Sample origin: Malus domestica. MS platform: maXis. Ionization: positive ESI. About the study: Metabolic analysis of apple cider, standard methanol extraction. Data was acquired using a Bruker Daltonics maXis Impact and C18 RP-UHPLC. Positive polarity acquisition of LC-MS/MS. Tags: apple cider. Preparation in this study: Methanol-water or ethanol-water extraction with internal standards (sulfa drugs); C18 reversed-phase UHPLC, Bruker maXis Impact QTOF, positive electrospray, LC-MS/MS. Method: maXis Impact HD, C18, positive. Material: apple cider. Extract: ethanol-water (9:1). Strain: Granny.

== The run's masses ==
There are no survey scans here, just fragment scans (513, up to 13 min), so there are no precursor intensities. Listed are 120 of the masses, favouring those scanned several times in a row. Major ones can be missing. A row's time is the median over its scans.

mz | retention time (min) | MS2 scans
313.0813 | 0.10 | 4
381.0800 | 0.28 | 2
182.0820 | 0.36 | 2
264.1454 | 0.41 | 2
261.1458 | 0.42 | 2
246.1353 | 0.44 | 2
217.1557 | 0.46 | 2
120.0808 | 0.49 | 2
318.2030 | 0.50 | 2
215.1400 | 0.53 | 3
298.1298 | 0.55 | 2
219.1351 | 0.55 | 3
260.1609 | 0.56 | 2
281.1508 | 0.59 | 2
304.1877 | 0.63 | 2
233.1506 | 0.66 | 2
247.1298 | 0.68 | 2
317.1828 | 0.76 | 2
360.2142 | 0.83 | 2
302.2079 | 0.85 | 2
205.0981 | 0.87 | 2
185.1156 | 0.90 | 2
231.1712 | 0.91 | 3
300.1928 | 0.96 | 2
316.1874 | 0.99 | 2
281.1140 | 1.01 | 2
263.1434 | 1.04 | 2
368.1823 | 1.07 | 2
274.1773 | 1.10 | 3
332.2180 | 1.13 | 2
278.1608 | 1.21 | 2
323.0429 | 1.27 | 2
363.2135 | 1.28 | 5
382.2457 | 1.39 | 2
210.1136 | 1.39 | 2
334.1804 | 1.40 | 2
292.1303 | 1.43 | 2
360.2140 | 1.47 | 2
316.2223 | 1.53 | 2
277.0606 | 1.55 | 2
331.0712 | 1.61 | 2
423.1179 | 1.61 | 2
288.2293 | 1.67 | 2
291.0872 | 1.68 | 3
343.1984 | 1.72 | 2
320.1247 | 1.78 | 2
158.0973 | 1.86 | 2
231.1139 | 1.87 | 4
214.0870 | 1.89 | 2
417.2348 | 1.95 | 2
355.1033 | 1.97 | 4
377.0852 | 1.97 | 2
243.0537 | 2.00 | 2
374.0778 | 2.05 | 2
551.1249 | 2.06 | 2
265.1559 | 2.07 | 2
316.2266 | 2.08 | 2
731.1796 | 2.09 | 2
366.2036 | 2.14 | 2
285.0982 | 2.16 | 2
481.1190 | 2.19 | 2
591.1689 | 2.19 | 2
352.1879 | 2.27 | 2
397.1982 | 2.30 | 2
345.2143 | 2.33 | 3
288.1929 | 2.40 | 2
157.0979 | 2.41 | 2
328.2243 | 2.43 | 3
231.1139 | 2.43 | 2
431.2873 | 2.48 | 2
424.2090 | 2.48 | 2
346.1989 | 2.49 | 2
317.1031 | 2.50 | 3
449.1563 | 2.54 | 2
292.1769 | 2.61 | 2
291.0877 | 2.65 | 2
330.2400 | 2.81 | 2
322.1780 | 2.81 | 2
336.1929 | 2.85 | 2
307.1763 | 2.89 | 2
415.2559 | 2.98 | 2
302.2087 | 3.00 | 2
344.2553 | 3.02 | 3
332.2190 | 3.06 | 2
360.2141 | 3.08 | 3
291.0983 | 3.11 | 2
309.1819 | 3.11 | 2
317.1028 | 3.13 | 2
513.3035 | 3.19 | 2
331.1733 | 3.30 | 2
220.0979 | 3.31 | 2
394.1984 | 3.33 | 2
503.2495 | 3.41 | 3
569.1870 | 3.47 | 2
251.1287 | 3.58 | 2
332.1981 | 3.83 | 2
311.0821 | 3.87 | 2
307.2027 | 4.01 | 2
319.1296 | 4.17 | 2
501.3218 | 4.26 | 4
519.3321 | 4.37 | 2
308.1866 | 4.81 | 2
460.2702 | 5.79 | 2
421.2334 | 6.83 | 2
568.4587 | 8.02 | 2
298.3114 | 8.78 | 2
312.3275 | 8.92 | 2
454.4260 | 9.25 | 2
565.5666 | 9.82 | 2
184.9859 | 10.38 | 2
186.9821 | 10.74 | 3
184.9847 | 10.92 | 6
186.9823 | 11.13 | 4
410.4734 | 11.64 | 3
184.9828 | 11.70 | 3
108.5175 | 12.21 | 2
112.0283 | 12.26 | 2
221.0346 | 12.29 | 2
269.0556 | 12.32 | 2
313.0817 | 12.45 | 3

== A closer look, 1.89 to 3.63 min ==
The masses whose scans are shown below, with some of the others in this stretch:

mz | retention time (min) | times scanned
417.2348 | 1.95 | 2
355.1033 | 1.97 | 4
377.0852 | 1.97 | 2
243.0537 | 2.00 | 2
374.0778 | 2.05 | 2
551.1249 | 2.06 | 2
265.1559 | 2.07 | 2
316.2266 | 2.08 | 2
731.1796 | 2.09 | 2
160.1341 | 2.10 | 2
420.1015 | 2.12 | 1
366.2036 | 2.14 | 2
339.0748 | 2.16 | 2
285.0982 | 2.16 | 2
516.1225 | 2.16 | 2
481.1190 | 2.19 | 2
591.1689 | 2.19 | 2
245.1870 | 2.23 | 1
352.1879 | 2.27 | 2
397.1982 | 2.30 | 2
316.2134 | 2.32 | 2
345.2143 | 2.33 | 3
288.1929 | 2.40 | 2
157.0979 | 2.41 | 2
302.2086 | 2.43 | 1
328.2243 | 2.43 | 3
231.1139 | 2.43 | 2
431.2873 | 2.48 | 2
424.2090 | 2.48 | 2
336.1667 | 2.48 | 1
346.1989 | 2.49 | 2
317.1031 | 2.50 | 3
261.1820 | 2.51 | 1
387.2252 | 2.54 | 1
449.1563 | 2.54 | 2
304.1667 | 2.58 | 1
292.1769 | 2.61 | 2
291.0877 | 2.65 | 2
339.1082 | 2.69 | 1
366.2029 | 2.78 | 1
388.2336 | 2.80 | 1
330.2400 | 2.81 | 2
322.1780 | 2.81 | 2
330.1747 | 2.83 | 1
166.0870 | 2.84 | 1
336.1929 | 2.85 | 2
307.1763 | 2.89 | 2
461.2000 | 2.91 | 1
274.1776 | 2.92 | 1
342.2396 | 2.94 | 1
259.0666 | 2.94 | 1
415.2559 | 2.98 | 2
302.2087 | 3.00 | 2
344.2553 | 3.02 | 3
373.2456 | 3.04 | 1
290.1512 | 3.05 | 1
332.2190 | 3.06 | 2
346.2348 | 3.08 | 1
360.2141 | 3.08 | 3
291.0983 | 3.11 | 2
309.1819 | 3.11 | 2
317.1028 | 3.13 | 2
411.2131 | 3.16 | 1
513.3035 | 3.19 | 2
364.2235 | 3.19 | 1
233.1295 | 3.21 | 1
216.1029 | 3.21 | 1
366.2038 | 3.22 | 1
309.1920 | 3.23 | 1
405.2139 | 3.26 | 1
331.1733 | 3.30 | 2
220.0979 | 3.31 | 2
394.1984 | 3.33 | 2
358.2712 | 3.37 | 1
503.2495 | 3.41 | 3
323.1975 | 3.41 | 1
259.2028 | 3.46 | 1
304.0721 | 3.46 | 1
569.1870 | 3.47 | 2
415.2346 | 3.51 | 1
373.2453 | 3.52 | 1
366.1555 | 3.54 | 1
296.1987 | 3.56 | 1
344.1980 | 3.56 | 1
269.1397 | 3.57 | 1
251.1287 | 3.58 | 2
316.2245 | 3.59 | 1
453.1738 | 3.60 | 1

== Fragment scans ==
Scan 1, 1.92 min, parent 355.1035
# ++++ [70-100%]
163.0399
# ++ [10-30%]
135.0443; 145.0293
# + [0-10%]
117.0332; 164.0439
[M+H]+ of C16H18O9, probably Chlorogenic Acid, O=C(C=Cc1ccc(O)c(O)c1)OC1CC(O)(C(=O)O)CC(O)C1O.
Peaks:
- 163.0399 = C9H7O3+ caffeoyl acylium
- 145.0293 = C9H5O2+
- 135.0443 = C8H7O2+ (*C=Cc1ccc(O)c(O)c1)
- 117.0332 = C8H5O+
Structure candidates for C16H18O9 [M+H]+, most likely first:
- Chlorogenic Acid, O=C(C=Cc1ccc(O)c(O)c1)OC1CC(O)(C(=O)O)CC(O)C1O (0.87)
- Cryptochlorogenic acid, O=C(C=Cc1ccc(O)c(O)c1)OC1C(O)CC(O)(C(=O)O)CC1O (0.04)
- none of these (0.09)

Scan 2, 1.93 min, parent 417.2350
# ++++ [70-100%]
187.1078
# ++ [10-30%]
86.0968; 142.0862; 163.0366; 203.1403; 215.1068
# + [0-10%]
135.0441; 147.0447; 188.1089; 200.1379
Low-mass fragments fit 142.0862 C7H12NO2+, 86.0968 C5H12N+.

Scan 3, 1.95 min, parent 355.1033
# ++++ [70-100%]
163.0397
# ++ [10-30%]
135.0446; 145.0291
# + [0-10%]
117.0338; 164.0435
[M+H]+, C16H18O9, O=C(C=Cc1ccc(O)c(O)c1)OC1CC(O)(C(=O)O)CC(O)C1O, Chlorogenic Acid [level 2] Ambiguous: Cryptochlorogenic acid (O=C(C=Cc1ccc(O)c(O)c1)OC1C(O)CC(O)(C(=O)O)CC1O) fits too.
Peaks:
- 163.0397 = C9H7O3+ loss of C7H12O6
- 145.0291 = C9H5O2+
- 135.0446 = C8H7O2+
- 117.0338 = C8H5O+

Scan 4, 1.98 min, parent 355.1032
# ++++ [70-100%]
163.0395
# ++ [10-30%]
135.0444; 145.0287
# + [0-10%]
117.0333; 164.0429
Neutral formula C16H18O9 ([M+H]+); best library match Chlorogenic Acid, SMILES O=C(C=Cc1ccc(O)c(O)c1)OC1CC(O)(C(=O)O)CC(O)C1O. Alternative with the same formula: Cryptochlorogenic acid (O=C(C=Cc1ccc(O)c(O)c1)OC1C(O)CC(O)(C(=O)O)CC1O).
Peaks:
- 163.0395 = C9H7O3+ loss of C7H12O6
- 145.0287 = C9H5O2+
- 135.0444 = C8H7O2+
- 117.0333 = C8H5O+

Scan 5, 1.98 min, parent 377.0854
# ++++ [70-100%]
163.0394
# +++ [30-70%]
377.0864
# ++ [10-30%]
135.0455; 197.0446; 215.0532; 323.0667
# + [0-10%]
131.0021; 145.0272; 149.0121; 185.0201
Comes out with scan 1, and together they fit one molecule, C16H18O9, as [M+H]+ there and [M+Na]+ here. Tentatively Chlorogenic Acid, O=C(C=Cc1ccc(O)c(O)c1)OC1CC(O)(C(=O)O)CC(O)C1O (C16H18O9, [M+Na]+).
Peaks:
- 377.0864 = C16H18NaO9+ (precursor)
- 215.0532 = C7H12NaO6+ loss of C9H6O3
- 197.0446 = C9H9O5+ loss of C7H9NaO4
- 185.0201 = C9H6NaO3+ loss of C7H12O6
- 163.0394 = C9H7O3+
Structure candidates for C16H18O9 [M+Na]+, most likely first:
- Chlorogenic Acid, O=C(C=Cc1ccc(O)c(O)c1)OC1CC(O)(C(=O)O)CC(O)C1O (0.53)
- Cryptochlorogenic acid, O=C(C=Cc1ccc(O)c(O)c1)OC1C(O)CC(O)(C(=O)O)CC1O (0.13)
- 1-Caffeoylquinic acid, O=C(C=Cc1ccc(O)c(O)c1)OC1(C(=O)O)CC(O)C(O)C(O)C1 (0.05)
- none of these (0.29)

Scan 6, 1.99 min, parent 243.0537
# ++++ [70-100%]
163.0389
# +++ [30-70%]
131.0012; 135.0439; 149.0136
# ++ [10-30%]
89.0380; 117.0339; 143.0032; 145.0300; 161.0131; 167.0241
Likely calcium adduct ion: CaC7H13N3O4+.

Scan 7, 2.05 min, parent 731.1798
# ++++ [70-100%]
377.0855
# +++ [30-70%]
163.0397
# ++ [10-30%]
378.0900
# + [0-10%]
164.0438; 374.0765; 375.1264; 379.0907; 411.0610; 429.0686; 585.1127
Composition C32H36NaO18+; not identified further.
Peaks:
- 375.1264 = C14H24NaO10+
- 163.0397 = C9H7O3+

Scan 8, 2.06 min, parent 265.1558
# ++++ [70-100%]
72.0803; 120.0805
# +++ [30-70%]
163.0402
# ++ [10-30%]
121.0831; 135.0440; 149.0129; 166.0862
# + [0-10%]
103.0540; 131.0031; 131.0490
[M+H]+ of C14H20N2O3; a weak lead is Valylphenylalanine, CC(C)C(N)C(=O)NC(Cc1ccccc1)C(=O)O or something close to it.
Peaks:
- 166.0862 = C9H12NO2+ loss of C5H9NO
- 135.0440 = C8H7O2+ loss of C6H14N2O
- 131.0490 = C9H7O+ loss of C5H14N2O2
- 120.0805 = C8H10N+ loss of C6H11NO3
- 103.0540 = C8H7+ loss of C6H14N2O3
- 72.0803 = C4H10N+ loss of C10H11NO3

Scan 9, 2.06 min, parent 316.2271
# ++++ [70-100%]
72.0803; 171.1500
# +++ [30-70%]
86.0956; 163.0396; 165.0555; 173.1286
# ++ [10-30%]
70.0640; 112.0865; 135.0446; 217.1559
Low-mass fragments fit 112.0865 C5H10N3+, 72.0803 C4H10N+.

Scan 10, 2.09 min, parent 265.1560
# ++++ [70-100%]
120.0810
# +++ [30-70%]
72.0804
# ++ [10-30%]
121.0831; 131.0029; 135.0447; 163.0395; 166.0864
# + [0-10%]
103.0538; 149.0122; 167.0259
Tentative: Valylphenylalanine (C14H20N2O3, [M+H]+), CC(C)C(N)C(=O)NC(Cc1ccccc1)C(=O)O, or a close isomer.
Peaks:
- 166.0864 = C9H12NO2+ loss of C5H9NO
- 120.0810 = C8H10N+ loss of C6H11NO3
- 103.0538 = C8H7+ loss of C6H14N2O3
- 72.0804 = C4H10N+ loss of C10H11NO3

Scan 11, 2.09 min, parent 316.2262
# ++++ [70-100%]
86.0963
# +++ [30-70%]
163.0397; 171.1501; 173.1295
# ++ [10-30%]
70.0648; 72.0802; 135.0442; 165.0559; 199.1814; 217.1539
Low-mass fragments fit 86.0963 C5H12N+, 72.0802 C4H10N+, 70.0648 C4H8N+.

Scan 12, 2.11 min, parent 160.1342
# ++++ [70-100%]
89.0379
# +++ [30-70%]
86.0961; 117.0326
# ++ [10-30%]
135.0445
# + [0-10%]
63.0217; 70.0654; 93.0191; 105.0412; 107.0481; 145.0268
Best ion formula, uncertain: C8H18NO2+. Some main peaks are unassigned, so the spectrum may be mixed.

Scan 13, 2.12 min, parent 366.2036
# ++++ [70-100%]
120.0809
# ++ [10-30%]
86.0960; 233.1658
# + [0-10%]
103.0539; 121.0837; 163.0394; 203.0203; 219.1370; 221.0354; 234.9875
Likely formula C18H27N3O5 ([M+H]+, ion C18H28N3O5+).
Peaks:
- 233.1658 = C14H21N2O+ loss of C4H7NO4
- 163.0394 = C9H7O3+
- 120.0809 = C8H10N+
- 86.0960 = C5H12N+
Structure candidates for C18H27N3O5 [M+H]+, most likely first:
- Phe-Leu-Ser, CC(C)CC(NC(=O)C(N)Cc1ccccc1)C(=O)NC(CO)C(=O)O (0.07)
- Phe-Ile-Ser, CCC(C)C(NC(=O)C(N)Cc1ccccc1)C(=O)NC(CO)C(=O)O (0.05)
- none of these (0.88)

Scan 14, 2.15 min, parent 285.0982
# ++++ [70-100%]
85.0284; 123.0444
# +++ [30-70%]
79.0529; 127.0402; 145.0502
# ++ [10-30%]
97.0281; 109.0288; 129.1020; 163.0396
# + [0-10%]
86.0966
Neutral losses: C6H10O5 to 123.0444. Low-mass fragments fit 123.0444 C7H7O2+, 109.0288 C6H5O2+, 86.0966 C5H12N+, 85.0284 C4H5O2+.

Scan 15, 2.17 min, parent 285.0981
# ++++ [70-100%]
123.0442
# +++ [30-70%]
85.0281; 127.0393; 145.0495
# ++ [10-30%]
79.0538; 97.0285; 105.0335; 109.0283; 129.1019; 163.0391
Best formula C13H16O7 as [M+H]+; not identified further.
Peaks:
- 163.0391 = C9H7O3+ loss of C4H10O4
- 145.0495 = C6H9O4+ loss of C7H8O3
- 127.0393 = C6H7O3+ loss of C7H10O4
- 123.0442 = C7H7O2+ loss of C6H10O5
- 109.0283 = C6H5O2+ loss of C7H12O5
- 105.0335 = C7H5O+ loss of C6H12O6
- 97.0285 = C5H5O2+ loss of C8H12O5
- 85.0281 = C4H5O2+
- 79.0538 = C6H7+

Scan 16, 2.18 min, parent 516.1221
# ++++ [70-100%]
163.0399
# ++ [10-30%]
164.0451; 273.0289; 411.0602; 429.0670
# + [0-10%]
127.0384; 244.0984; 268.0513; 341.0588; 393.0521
Level 4: C20H30BrF3NO6+.
Peaks:
- 411.0602 = C16H22BrF2O5+ loss of C4H8FNO
- 341.0588 = C12H22BrO6+ loss of C8H8F3N
- 268.0513 = C10H17BrF2N+
- 127.0384 = C6H7O3+

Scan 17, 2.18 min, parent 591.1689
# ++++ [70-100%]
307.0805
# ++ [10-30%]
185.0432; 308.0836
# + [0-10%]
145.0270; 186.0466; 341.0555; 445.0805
Appears at about the same time as scan 15, and together they fit one molecule, C13H16O7, as [M+H]+ there and [2M+Na]+ here. So this ion is probably C26H32NaO14+.
Peaks:
- 307.0805 = C15H15O7+
- 145.0270 = C7H6NaO2+

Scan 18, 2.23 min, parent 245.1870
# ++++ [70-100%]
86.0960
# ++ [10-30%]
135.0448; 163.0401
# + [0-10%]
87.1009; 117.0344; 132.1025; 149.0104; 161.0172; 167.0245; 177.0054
Likely formula C12H24N2O3 ([M+H]+, ion C12H25N2O3+). Likely class: Carboxylic acids and derivatives.
Peaks:
- 132.1025 = C6H14NO2+ loss of C6H11NO
- 117.0344 = C8H5O+
- 86.0960 = C5H12N+ loss of C7H13NO3
Structure candidates for C12H24N2O3 [M+H]+, most likely first:
- Leucylleucine, CC(C)CC(N)C(=O)NC(CC(C)C)C(=O)O (0.23)
- H-Leu-Ile-OH, CCC(C)C(NC(=O)C(N)CC(C)C)C(=O)O (0.07)
- 2-[[(2S)-2-amino-4-methylpentanoyl]amino]hexanoic acid, CCCCC(NC(=O)C(N)CC(C)C)C(=O)O (0.06)
- H-Ile-Leu-OH, CCC(C)C(N)C(=O)NC(CC(C)C)C(=O)O (0.05)
- none of these (0.59)

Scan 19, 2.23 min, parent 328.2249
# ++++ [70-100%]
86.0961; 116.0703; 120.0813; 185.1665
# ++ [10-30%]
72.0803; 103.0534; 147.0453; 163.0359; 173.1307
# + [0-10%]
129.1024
Likely formula C16H29N3O4 ([M+H]+, ion C16H30N3O4+).
Peaks:
- 129.1024 = C6H13N2O+ loss of C10H17NO3
- 120.0813 = C8H10N+
- 116.0703 = C5H10NO2+
- 103.0534 = C8H7+
- 86.0961 = C5H12N+
- 72.0803 = C4H10N+
Structure candidates for C16H29N3O4 [M+H]+, most likely first:
- Leu-Val-Pro, CC(C)CC(N)C(=O)NC(C(=O)N1CCCC1C(=O)O)C(C)C (0.07)
- Val-Leu-Pro, CC(C)CC(NC(=O)C(N)C(C)C)C(=O)N1CCCC1C(=O)O (0.05)
- Ile-Val-Pro, CCC(C)C(N)C(=O)NC(C(=O)N1CCCC1C(=O)O)C(C)C (0.04)
- none of these (0.84)

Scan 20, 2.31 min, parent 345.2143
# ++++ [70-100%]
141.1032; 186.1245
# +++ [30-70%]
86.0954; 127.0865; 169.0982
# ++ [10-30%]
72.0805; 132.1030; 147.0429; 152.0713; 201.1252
Likely formula C15H28N4O5 ([M+H]+, ion C15H29N4O5+).
Peaks:
- 201.1252 = C12H15N3+•
- 186.1245 = C8H16N3O2+ loss of C7H13NO3
- 169.0982 = C8H13N2O2+ loss of C7H16N2O3
- 152.0713 = C8H10NO2+ loss of C7H19N3O3
- 147.0429 = C7H5N3O+•
- 141.1032 = C7H13N2O+
- 132.1030 = C6H14NO2+
- 127.0865 = C6H11N2O+
- 72.0805 = C4H10N+
Structure candidates for C15H28N4O5 [M+H]+, most likely first:
- Asn-Val-Leu, CC(C)CC(NC(=O)C(NC(=O)C(N)CC(N)=O)C(C)C)C(=O)O (0.19)
- Asn-Val-Ile, CCC(C)C(NC(=O)C(NC(=O)C(N)CC(N)=O)C(C)C)C(=O)O (0.05)
- none of these (0.76)

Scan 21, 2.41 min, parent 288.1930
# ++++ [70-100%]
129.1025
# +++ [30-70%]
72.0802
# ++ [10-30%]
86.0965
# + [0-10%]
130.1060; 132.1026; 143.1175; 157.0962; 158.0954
Likely formula C13H25N3O4 ([M+H]+, ion C13H26N3O4+).
Peaks:
- 132.1026 = C6H14NO2+ loss of C7H12N2O2
- 129.1025 = C6H13N2O+ loss of C7H13NO3
- 86.0965 = C5H12N+
- 72.0802 = C4H10N+
Structure candidates for C13H25N3O4 [M+H]+, most likely first:
- Gly-Val-Leu, CC(C)CC(NC(=O)C(NC(=O)CN)C(C)C)C(=O)O (0.32)
- Gly-Val-Ile, CCC(C)C(NC(=O)C(NC(=O)CN)C(C)C)C(=O)O (0.07)
- none of these (0.61)

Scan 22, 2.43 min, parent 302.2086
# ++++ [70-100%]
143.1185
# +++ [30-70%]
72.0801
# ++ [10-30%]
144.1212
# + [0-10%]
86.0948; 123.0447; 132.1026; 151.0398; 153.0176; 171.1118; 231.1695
Likely formula C14H27N3O4 ([M+H]+, ion C14H28N3O4+).
Peaks:
- 231.1695 = C11H23N2O3+ loss of C3H5NO
- 153.0176 = C7H5O4+
- 151.0398 = C8H7O3+
- 143.1185 = C7H15N2O+ loss of C7H13NO3
- 132.1026 = C6H14NO2+ loss of C8H14N2O2
- 123.0447 = C7H7O2+
- 72.0801 = C4H10N+
Structure candidates for C14H27N3O4 [M+H]+, most likely first:
- Ala-Val-Ile, CCC(C)C(NC(=O)C(NC(=O)C(C)N)C(C)C)C(=O)O (0.17)
- Ala-Val-Leu, CC(C)CC(NC(=O)C(NC(=O)C(C)N)C(C)C)C(=O)O (0.12)
- none of these (0.71)

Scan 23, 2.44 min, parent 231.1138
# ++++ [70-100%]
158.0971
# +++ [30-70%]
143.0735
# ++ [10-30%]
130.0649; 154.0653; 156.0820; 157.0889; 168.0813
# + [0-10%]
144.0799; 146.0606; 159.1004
Level 2: Tetrahydroharman-3-carboxylic acid | C13H14N2O2 | [M+H]+ | CC1NC(C(=O)O)Cc2c1[nH]c1ccccc21.
Peaks:
- 168.0813 = C12H10N+ loss of CH5NO2
- 158.0971 = C11H12N+ loss of C2H3NO2
- 157.0889 = C11H11N+•
- 154.0653 = C11H8N+ loss of C2H7NO2
- 146.0606 = C9H8NO+ loss of C4H7NO
- 143.0735 = C10H9N+•
- 130.0649 = C9H8N+ indolylmethyl (quinolinium)

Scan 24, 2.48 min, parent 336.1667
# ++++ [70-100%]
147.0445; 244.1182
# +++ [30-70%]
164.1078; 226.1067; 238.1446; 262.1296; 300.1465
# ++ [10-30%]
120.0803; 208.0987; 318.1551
Likely formula C14H25NO8 ([M+H]+, ion C14H26NO8+).
Peaks:
- 318.1551 = C14H24NO7+ loss of H2O
- 262.1296 = C11H20NO6+ loss of C3H6O2
- 244.1182 = C11H18NO5+ loss of C3H8O3
- 238.1446 = C13H20NO3+
- 226.1067 = C11H16NO4+
- 164.1078 = C10H14NO+
- 147.0445 = C9H7O2+
- 120.0803 = C8H10N+

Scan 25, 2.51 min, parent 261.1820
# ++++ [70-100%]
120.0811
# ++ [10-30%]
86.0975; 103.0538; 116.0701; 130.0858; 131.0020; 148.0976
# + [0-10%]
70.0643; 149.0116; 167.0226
Best ion formula, uncertain: C12H25N2O4+. This ion alone may not settle the call.
Peaks:
- 148.0976 = C6H14NO3+ loss of C6H11NO
- 130.0858 = C6H12NO2+ loss of C6H13NO2
- 120.0811 = C8H10N+
- 116.0701 = C5H10NO2+ loss of C7H15NO2
- 103.0538 = C8H7+
- 70.0643 = C4H8N+ loss of C8H17NO4

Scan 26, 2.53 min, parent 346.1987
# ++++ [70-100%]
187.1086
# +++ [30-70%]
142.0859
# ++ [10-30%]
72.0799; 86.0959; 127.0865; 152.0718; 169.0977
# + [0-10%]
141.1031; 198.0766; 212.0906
Likely formula C15H27N3O6 ([M+H]+, ion C15H28N3O6+).
Peaks:
- 198.0766 = C9H12NO4+ loss of C6H16N2O2
- 187.1086 = C8H15N2O3+ loss of C7H13NO3
- 169.0977 = C8H13N2O2+ loss of C7H15NO4
- 142.0859 = C7H12NO2+
- 141.1031 = C7H13N2O+
- 127.0865 = C6H11N2O+
- 86.0959 = C5H12N+
- 72.0799 = C4H10N+

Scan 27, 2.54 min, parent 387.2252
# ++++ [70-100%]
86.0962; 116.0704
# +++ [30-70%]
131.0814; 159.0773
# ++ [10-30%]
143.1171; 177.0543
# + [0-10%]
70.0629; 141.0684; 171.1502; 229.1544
Likely formula C17H30N4O6 ([M+H]+, ion C17H31N4O6+).
Peaks:
- 229.1544 = C11H21N2O3+ loss of C6H10N2O3
- 177.0543 = C10H9O3+
- 171.1502 = C9H19N2O+
- 159.0773 = C6H11N2O3+
- 143.1171 = C7H15N2O+
- 131.0814 = C5H11N2O2+
- 116.0704 = C5H10NO2+
- 86.0962 = C5H12N+

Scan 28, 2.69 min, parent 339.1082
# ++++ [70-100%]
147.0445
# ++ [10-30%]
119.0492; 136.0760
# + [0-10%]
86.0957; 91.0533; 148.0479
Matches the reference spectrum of 1,3,4-trihydroxy-5-[(E)-3-(4-hydroxyphenyl)prop-2-enoyl]oxycyclohexane-1-carboxylic acid. Formula C16H18O8, ion [M+H]+, structure O=C(C=Cc1ccc(O)cc1)OC1CC(O)(C(=O)O)CC(O)C1O. Could also be 4-P-Coumaroylquinic acid (O=C(C=Cc1ccc(O)cc1)OC1C(O)CC(O)(C(=O)O)CC1O).
Peaks:
- 147.0445 = C9H7O2+ loss of C7H12O6
- 119.0492 = C8H7O+

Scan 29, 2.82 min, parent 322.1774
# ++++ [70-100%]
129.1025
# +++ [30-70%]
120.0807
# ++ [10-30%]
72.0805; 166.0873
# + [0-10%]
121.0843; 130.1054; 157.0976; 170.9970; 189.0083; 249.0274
Likely formula C16H23N3O4 ([M+H]+, ion C16H24N3O4+).
Peaks:
- 166.0873 = C9H12NO2+ loss of C7H12N2O2
- 157.0976 = C7H13N2O2+ loss of C9H11NO2
- 129.1025 = C6H13N2O+ loss of C10H11NO3
- 120.0807 = C8H10N+
- 72.0805 = C4H10N+

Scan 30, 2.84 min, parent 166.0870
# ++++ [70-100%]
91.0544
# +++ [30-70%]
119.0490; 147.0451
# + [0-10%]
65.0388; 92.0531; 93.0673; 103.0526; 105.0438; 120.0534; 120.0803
Composition C9H12NO2+; not identified further.
Peaks:
- 120.0803 = C8H10N+ loss of CH2O2
- 119.0490 = C8H7O+ loss of CH5NO
- 91.0544 = C7H7+ loss of C2H5NO2
- 65.0388 = C5H5+ loss of C4H7NO2

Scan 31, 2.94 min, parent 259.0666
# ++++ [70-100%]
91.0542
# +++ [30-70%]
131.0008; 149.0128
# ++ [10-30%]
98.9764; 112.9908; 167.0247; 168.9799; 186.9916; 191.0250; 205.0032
No annotation.

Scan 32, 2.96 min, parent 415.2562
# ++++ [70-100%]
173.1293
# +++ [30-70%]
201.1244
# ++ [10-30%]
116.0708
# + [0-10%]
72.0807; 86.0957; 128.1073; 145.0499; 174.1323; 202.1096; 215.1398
Likely formula C19H34N4O6 ([M+H]+, ion C19H35N4O6+).
Peaks:
- 215.1398 = C10H19N2O3+
- 201.1244 = C9H17N2O3+
- 173.1293 = C8H17N2O2+
- 116.0708 = C5H10NO2+
- 86.0957 = C5H12N+
Structure candidates for C19H34N4O6 [M+H]+, most likely first:
- CC(C)CC(NC(=O)C(N)CO)C(=O)NC(C(=O)N1CCCC1C(=O)O)C(C)C (in silico) (0.06)
- CCC(C)C(NC(=O)C(N)CO)C(=O)NC(C(=O)N1CCCC1C(=O)O)C(C)C (in silico) (0.05)
- none of these (0.89)

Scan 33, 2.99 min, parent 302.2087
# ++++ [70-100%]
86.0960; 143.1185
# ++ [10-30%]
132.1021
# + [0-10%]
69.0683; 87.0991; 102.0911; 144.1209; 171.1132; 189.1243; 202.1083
Likely formula C14H27N3O4 ([M+H]+, ion C14H28N3O4+).
Peaks:
- 202.1083 = C9H16NO4+ loss of C5H12N2
- 189.1243 = C8H17N2O3+ loss of C6H11NO
- 171.1132 = C8H15N2O2+ loss of C6H13NO2
- 143.1185 = C7H15N2O+ loss of C7H13NO3
- 132.1021 = C6H14NO2+ loss of C8H14N2O2
- 102.0911 = C5H12NO+
- 86.0960 = C5H12N+
Structure candidates for C14H27N3O4 [M+H]+, most likely first:
- Gly-Ile-Ile, CCC(C)C(NC(=O)C(NC(=O)CN)C(C)CC)C(=O)O (0.17)
- Gly-Leu-Ile, CCC(C)C(NC(=O)C(CC(C)C)NC(=O)CN)C(=O)O (0.05)
- Gly-Ile-Leu, CCC(C)C(NC(=O)CN)C(=O)NC(CC(C)C)C(=O)O (0.04)
- none of these (0.74)

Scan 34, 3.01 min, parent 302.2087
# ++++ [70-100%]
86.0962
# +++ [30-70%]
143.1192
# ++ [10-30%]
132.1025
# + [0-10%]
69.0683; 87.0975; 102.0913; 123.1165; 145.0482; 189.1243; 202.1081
Likely formula C14H27N3O4 ([M+H]+, ion C14H28N3O4+).
Peaks:
- 202.1081 = C9H16NO4+ loss of C5H12N2
- 189.1243 = C8H17N2O3+ loss of C6H11NO
- 132.1025 = C6H14NO2+ loss of C8H14N2O2
- 123.1165 = C9H15+ loss of C5H13N3O4
- 102.0913 = C5H12NO+
- 86.0962 = C5H12N+

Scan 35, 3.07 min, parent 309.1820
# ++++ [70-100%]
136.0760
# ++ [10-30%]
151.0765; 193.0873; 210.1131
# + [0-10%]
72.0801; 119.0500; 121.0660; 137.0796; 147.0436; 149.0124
Likely formula C16H24N2O4 ([M+H]+, ion C16H25N2O4+).
Peaks:
- 210.1131 = C11H16NO3+ loss of C5H9NO
- 151.0765 = C9H11O2+ loss of C7H14N2O2
- 147.0436 = C9H7O2+ loss of C7H18N2O2
- 136.0760 = C8H10NO+ loss of C8H15NO3
- 119.0500 = C8H7O+ loss of C8H18N2O3
- 72.0801 = C4H10N+
Structure candidates for C16H24N2O4 [M+H]+, most likely first:
- CCOC(=O)C(Cc1ccc(O)cc1)NC(=O)C(N)C(C)C (in silico) (0.20)
- none of these (0.80)

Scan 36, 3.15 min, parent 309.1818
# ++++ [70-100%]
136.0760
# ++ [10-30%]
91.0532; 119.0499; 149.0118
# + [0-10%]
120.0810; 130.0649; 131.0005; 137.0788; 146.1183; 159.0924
Likely formula C16H24N2O4 ([M+H]+, ion C16H25N2O4+).
Peaks:
- 159.0924 = C10H11N2+ loss of C6H14O4
- 146.1183 = C7H16NO2+ loss of C9H9NO2
- 136.0760 = C8H10NO+ loss of C8H15NO3
- 130.0649 = C9H8N+ loss of C7H17NO4
- 120.0810 = C8H10N+ loss of C8H15NO4
- 119.0499 = C8H7O+ loss of C8H18N2O3

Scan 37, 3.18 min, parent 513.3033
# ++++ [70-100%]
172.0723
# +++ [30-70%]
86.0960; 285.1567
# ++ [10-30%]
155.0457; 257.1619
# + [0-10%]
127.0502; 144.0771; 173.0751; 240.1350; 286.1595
Likely formula C23H40N6O7 ([M+H]+, ion C23H41N6O7+).
Peaks:
- 285.1567 = C12H21N4O4+
- 257.1619 = C11H21N4O3+
- 240.1350 = C11H18N3O3+
- 172.0723 = C6H10N3O3+
- 155.0457 = C6H7N2O3+
- 144.0771 = C5H10N3O2+
- 127.0502 = C5H7N2O2+
- 86.0960 = C5H12N+

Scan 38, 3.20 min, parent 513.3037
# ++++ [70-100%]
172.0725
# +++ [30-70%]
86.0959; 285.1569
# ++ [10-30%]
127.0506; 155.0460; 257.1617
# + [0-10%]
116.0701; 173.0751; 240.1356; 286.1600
Likely formula C23H40N6O7 ([M+H]+, ion C23H41N6O7+).
Peaks:
- 285.1569 = C12H21N4O4+
- 257.1617 = C11H21N4O3+
- 172.0725 = C6H10N3O3+
- 155.0460 = C6H7N2O3+
- 127.0506 = C5H7N2O2+
- 116.0701 = C5H10NO2+
- 86.0959 = C5H12N+

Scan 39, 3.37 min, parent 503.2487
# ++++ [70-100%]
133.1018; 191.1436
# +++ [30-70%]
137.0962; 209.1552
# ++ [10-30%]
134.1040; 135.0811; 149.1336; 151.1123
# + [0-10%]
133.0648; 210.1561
Likely formula C24H38O11 ([M+H]+, ion C24H39O11+). Likely class: Fatty Acyls.
Peaks:
- 191.1436 = C13H19O+
- 151.1123 = C10H15O+
- 149.1336 = C11H17+
- 137.0962 = C9H13O+
- 135.0811 = C9H11O+
- 133.1018 = C10H13+
- 133.0648 = C9H9O+
Structure candidates for C24H38O11 [M+H]+, most likely first:
- Eriojaposide A, CC1=CC(=O)CC(C)(C)C1C=CC(C)OC1OC(COC2OCC(O)C(O)C2O)C(O)C(O)C1O (0.27)
- CC1=CC(=O)CC(C)(C)C1C=CC(C)OC1OC(COC2OC(CO)C(O)C2O)C(O)C(O)C1O (0.10)
- 3-Oxo-alpha-ionol 9-[apiosyl-(1->6)-glucoside], CC1=CC(=O)CC(C)(C)C1C=CC(C)OC1OC(COC2OCC(O)(CO)C2O)C(O)C(O)C1O (0.08)
- none of these (0.55)

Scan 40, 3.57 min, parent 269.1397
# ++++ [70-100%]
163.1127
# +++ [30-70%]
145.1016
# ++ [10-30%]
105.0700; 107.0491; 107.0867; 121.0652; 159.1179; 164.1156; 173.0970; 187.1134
Likely formula C14H20O5 ([M+H]+, ion C14H21O5+).
Peaks:
- 173.0970 = C12H13O+
- 163.1127 = C11H15O+ loss of C3H6O4
- 159.1179 = C12H15+ loss of C2H6O5
- 145.1016 = C11H13+ loss of C3H8O5
- 121.0652 = C8H9O+ loss of C6H12O4
- 107.0491 = C7H7O+ loss of C7H14O4
- 105.0700 = C8H9+ loss of C6H12O5

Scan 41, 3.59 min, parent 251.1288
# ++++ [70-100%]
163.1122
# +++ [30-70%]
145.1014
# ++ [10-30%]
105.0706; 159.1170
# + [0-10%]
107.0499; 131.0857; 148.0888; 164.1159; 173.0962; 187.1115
Comes out with scan 40, and the two masses fit one molecule, C14H20O5, as [M+H]+ there and [M+H-H2O]+ here. That would make the ion C14H19O4+.
Peaks:
- 187.1115 = C13H15O+ loss of CH2O2 + H2O
- 173.0962 = C12H13O+ loss of C2H6O3
- 163.1122 = C11H15O+ loss of C3H4O3
- 159.1170 = C12H15+ loss of C2H4O4
- 145.1014 = C11H13+ loss of C3H6O4
- 131.0857 = C10H11+ loss of C4H8O4
- 107.0499 = C7H7O+ loss of C7H12O3
- 105.0706 = C8H9+ loss of C6H10O4

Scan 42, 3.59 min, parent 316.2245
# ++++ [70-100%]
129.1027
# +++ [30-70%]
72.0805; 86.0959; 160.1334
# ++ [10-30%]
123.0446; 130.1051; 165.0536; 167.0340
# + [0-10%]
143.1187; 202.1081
Likely formula C15H29N3O4 ([M+H]+, ion C15H30N3O4+).
Peaks:
- 202.1081 = C9H16NO4+ loss of C6H14N2
- 167.0340 = C8H7O4+
- 160.1334 = C8H18NO2+ loss of C7H12N2O2
- 143.1187 = C7H15N2O+ loss of C8H15NO3
- 129.1027 = C6H13N2O+ loss of C9H17NO3
- 123.0446 = C7H7O2+
- 86.0959 = C5H12N+
- 72.0805 = C4H10N+

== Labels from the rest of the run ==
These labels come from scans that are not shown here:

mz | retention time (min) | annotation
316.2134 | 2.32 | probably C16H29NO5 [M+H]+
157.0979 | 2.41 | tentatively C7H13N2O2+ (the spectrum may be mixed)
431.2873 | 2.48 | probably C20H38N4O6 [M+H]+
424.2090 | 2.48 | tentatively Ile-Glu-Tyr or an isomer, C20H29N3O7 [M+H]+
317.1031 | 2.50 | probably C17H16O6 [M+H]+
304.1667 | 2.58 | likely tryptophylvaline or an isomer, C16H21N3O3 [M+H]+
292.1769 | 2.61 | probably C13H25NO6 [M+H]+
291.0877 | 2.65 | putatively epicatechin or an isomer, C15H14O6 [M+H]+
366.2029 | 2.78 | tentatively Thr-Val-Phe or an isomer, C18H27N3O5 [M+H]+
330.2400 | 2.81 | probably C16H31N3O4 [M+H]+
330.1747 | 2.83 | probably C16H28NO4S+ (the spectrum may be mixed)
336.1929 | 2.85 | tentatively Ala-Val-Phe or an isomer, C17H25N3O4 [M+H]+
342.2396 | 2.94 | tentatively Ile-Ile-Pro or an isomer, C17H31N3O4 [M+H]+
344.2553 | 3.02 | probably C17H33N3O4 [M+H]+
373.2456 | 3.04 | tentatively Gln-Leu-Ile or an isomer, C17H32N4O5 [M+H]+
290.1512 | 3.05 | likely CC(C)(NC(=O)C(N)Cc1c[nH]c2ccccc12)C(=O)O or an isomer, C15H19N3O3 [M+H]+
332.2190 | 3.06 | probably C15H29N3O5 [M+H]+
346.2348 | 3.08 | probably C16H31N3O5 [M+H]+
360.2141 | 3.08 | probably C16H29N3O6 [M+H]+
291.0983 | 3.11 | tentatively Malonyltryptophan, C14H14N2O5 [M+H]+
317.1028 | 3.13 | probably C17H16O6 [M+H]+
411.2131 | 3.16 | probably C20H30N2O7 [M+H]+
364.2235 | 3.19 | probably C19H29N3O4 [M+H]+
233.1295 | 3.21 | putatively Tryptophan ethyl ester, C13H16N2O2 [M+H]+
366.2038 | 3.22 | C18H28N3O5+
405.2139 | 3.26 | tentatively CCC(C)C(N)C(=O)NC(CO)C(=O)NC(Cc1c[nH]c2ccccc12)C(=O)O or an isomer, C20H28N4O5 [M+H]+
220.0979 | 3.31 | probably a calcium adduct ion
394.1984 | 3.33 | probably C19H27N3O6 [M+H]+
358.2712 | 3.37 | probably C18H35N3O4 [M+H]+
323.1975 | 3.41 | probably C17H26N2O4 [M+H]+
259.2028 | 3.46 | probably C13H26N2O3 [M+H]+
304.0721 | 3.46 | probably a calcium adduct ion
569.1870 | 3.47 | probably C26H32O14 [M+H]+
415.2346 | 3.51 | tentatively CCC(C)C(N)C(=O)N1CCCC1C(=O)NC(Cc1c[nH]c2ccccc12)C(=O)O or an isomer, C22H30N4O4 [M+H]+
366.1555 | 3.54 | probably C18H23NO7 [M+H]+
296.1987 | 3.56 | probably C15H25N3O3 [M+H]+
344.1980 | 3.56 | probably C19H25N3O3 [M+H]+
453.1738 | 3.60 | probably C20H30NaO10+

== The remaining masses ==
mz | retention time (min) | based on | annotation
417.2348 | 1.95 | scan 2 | unlabelled
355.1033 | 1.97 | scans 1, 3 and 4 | likely Chlorogenic Acid, C16H18O9 [M+H]+
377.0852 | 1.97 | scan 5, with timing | probably [M+Na]+ of the molecule that gives 355.1033 (likely Chlorogenic Acid)
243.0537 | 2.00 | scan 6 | probably a calcium adduct ion
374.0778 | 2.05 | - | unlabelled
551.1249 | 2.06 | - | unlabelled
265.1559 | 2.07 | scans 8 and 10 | tentatively Valylphenylalanine or an isomer, C14H20N2O3 [M+H]+
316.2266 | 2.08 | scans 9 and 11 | unlabelled
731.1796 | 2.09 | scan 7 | C32H36NaO18+
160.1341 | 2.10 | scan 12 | tentatively C8H18NO2+ (the spectrum may be mixed)
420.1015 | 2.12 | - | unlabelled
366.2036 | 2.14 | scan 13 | probably C18H27N3O5 [M+H]+
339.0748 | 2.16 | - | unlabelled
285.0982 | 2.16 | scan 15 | probably C13H16O7 [M+H]+
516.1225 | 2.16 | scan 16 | C20H30BrF3NO6+
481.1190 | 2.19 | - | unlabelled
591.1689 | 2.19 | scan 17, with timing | probably [2M+Na]+ of the molecule that gives 285.0982 (C13H16O7)
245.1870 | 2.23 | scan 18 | probably C12H24N2O3 [M+H]+
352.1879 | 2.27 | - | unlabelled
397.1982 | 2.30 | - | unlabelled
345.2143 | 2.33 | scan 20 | probably C15H28N4O5 [M+H]+
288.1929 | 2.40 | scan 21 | probably C13H25N3O4 [M+H]+
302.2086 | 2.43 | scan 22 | probably C14H27N3O4 [M+H]+
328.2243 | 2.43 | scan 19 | probably C16H29N3O4 [M+H]+
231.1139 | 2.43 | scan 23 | putatively Tetrahydroharman-3-carboxylic acid, C13H14N2O2 [M+H]+
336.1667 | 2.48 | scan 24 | probably C14H25NO8 [M+H]+
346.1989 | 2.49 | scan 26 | probably C15H27N3O6 [M+H]+
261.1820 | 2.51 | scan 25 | tentatively C12H25N2O4+
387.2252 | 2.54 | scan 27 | probably C17H30N4O6 [M+H]+
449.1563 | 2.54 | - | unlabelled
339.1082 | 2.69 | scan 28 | putatively 1,3,4-trihydroxy-5-[(E)-3-(4-hydroxyphenyl)prop-2-enoyl]oxycyclohexane-1-carboxylic acid or an isomer, C16H18O8 [M+H]+
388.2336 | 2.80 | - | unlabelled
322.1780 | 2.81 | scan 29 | probably C16H23N3O4 [M+H]+
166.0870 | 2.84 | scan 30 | C9H12NO2+
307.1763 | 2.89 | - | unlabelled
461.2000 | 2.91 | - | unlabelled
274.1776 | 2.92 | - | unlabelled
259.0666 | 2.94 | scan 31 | unlabelled
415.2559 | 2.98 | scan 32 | probably C19H34N4O6 [M+H]+
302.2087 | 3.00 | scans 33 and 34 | probably C14H27N3O4 [M+H]+
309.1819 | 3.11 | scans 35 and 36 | probably C16H24N2O4 [M+H]+
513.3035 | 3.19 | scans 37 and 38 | probably C23H40N6O7 [M+H]+
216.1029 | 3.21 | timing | probably [M+H-NH3]+ of the molecule that gives 233.1295 (putatively Tryptophan ethyl ester)
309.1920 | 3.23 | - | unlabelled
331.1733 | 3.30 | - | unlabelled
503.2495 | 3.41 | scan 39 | probably C24H38O11 [M+H]+
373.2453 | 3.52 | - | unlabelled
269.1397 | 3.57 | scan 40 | probably C14H20O5 [M+H]+
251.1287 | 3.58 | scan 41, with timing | probably [M+H-H2O]+ of the molecule that gives 269.1397 (C14H20O5)
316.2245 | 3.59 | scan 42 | probably C15H29N3O4 [M+H]+

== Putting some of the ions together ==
- At 1.97 min, 2 masses probably come from one molecule, likely Chlorogenic Acid (C16H18O9): 355.1033 [M+H]+ and 377.0852 [M+Na]+.
- At 2.16 min, 2 masses probably come from one molecule, C13H16O7: 285.0982 [M+H]+ and 591.1689 [2M+Na]+.
- At 3.21 min, 2 masses probably come from one molecule, putatively Tryptophan ethyl ester (C13H16N2O2): 233.1295 [M+H]+ and 216.1029 [M+H-NH3]+.
- At 3.57 min, 2 masses probably come from one molecule, C14H20O5: 269.1397 [M+H]+ and 251.1287 [M+H-H2O]+.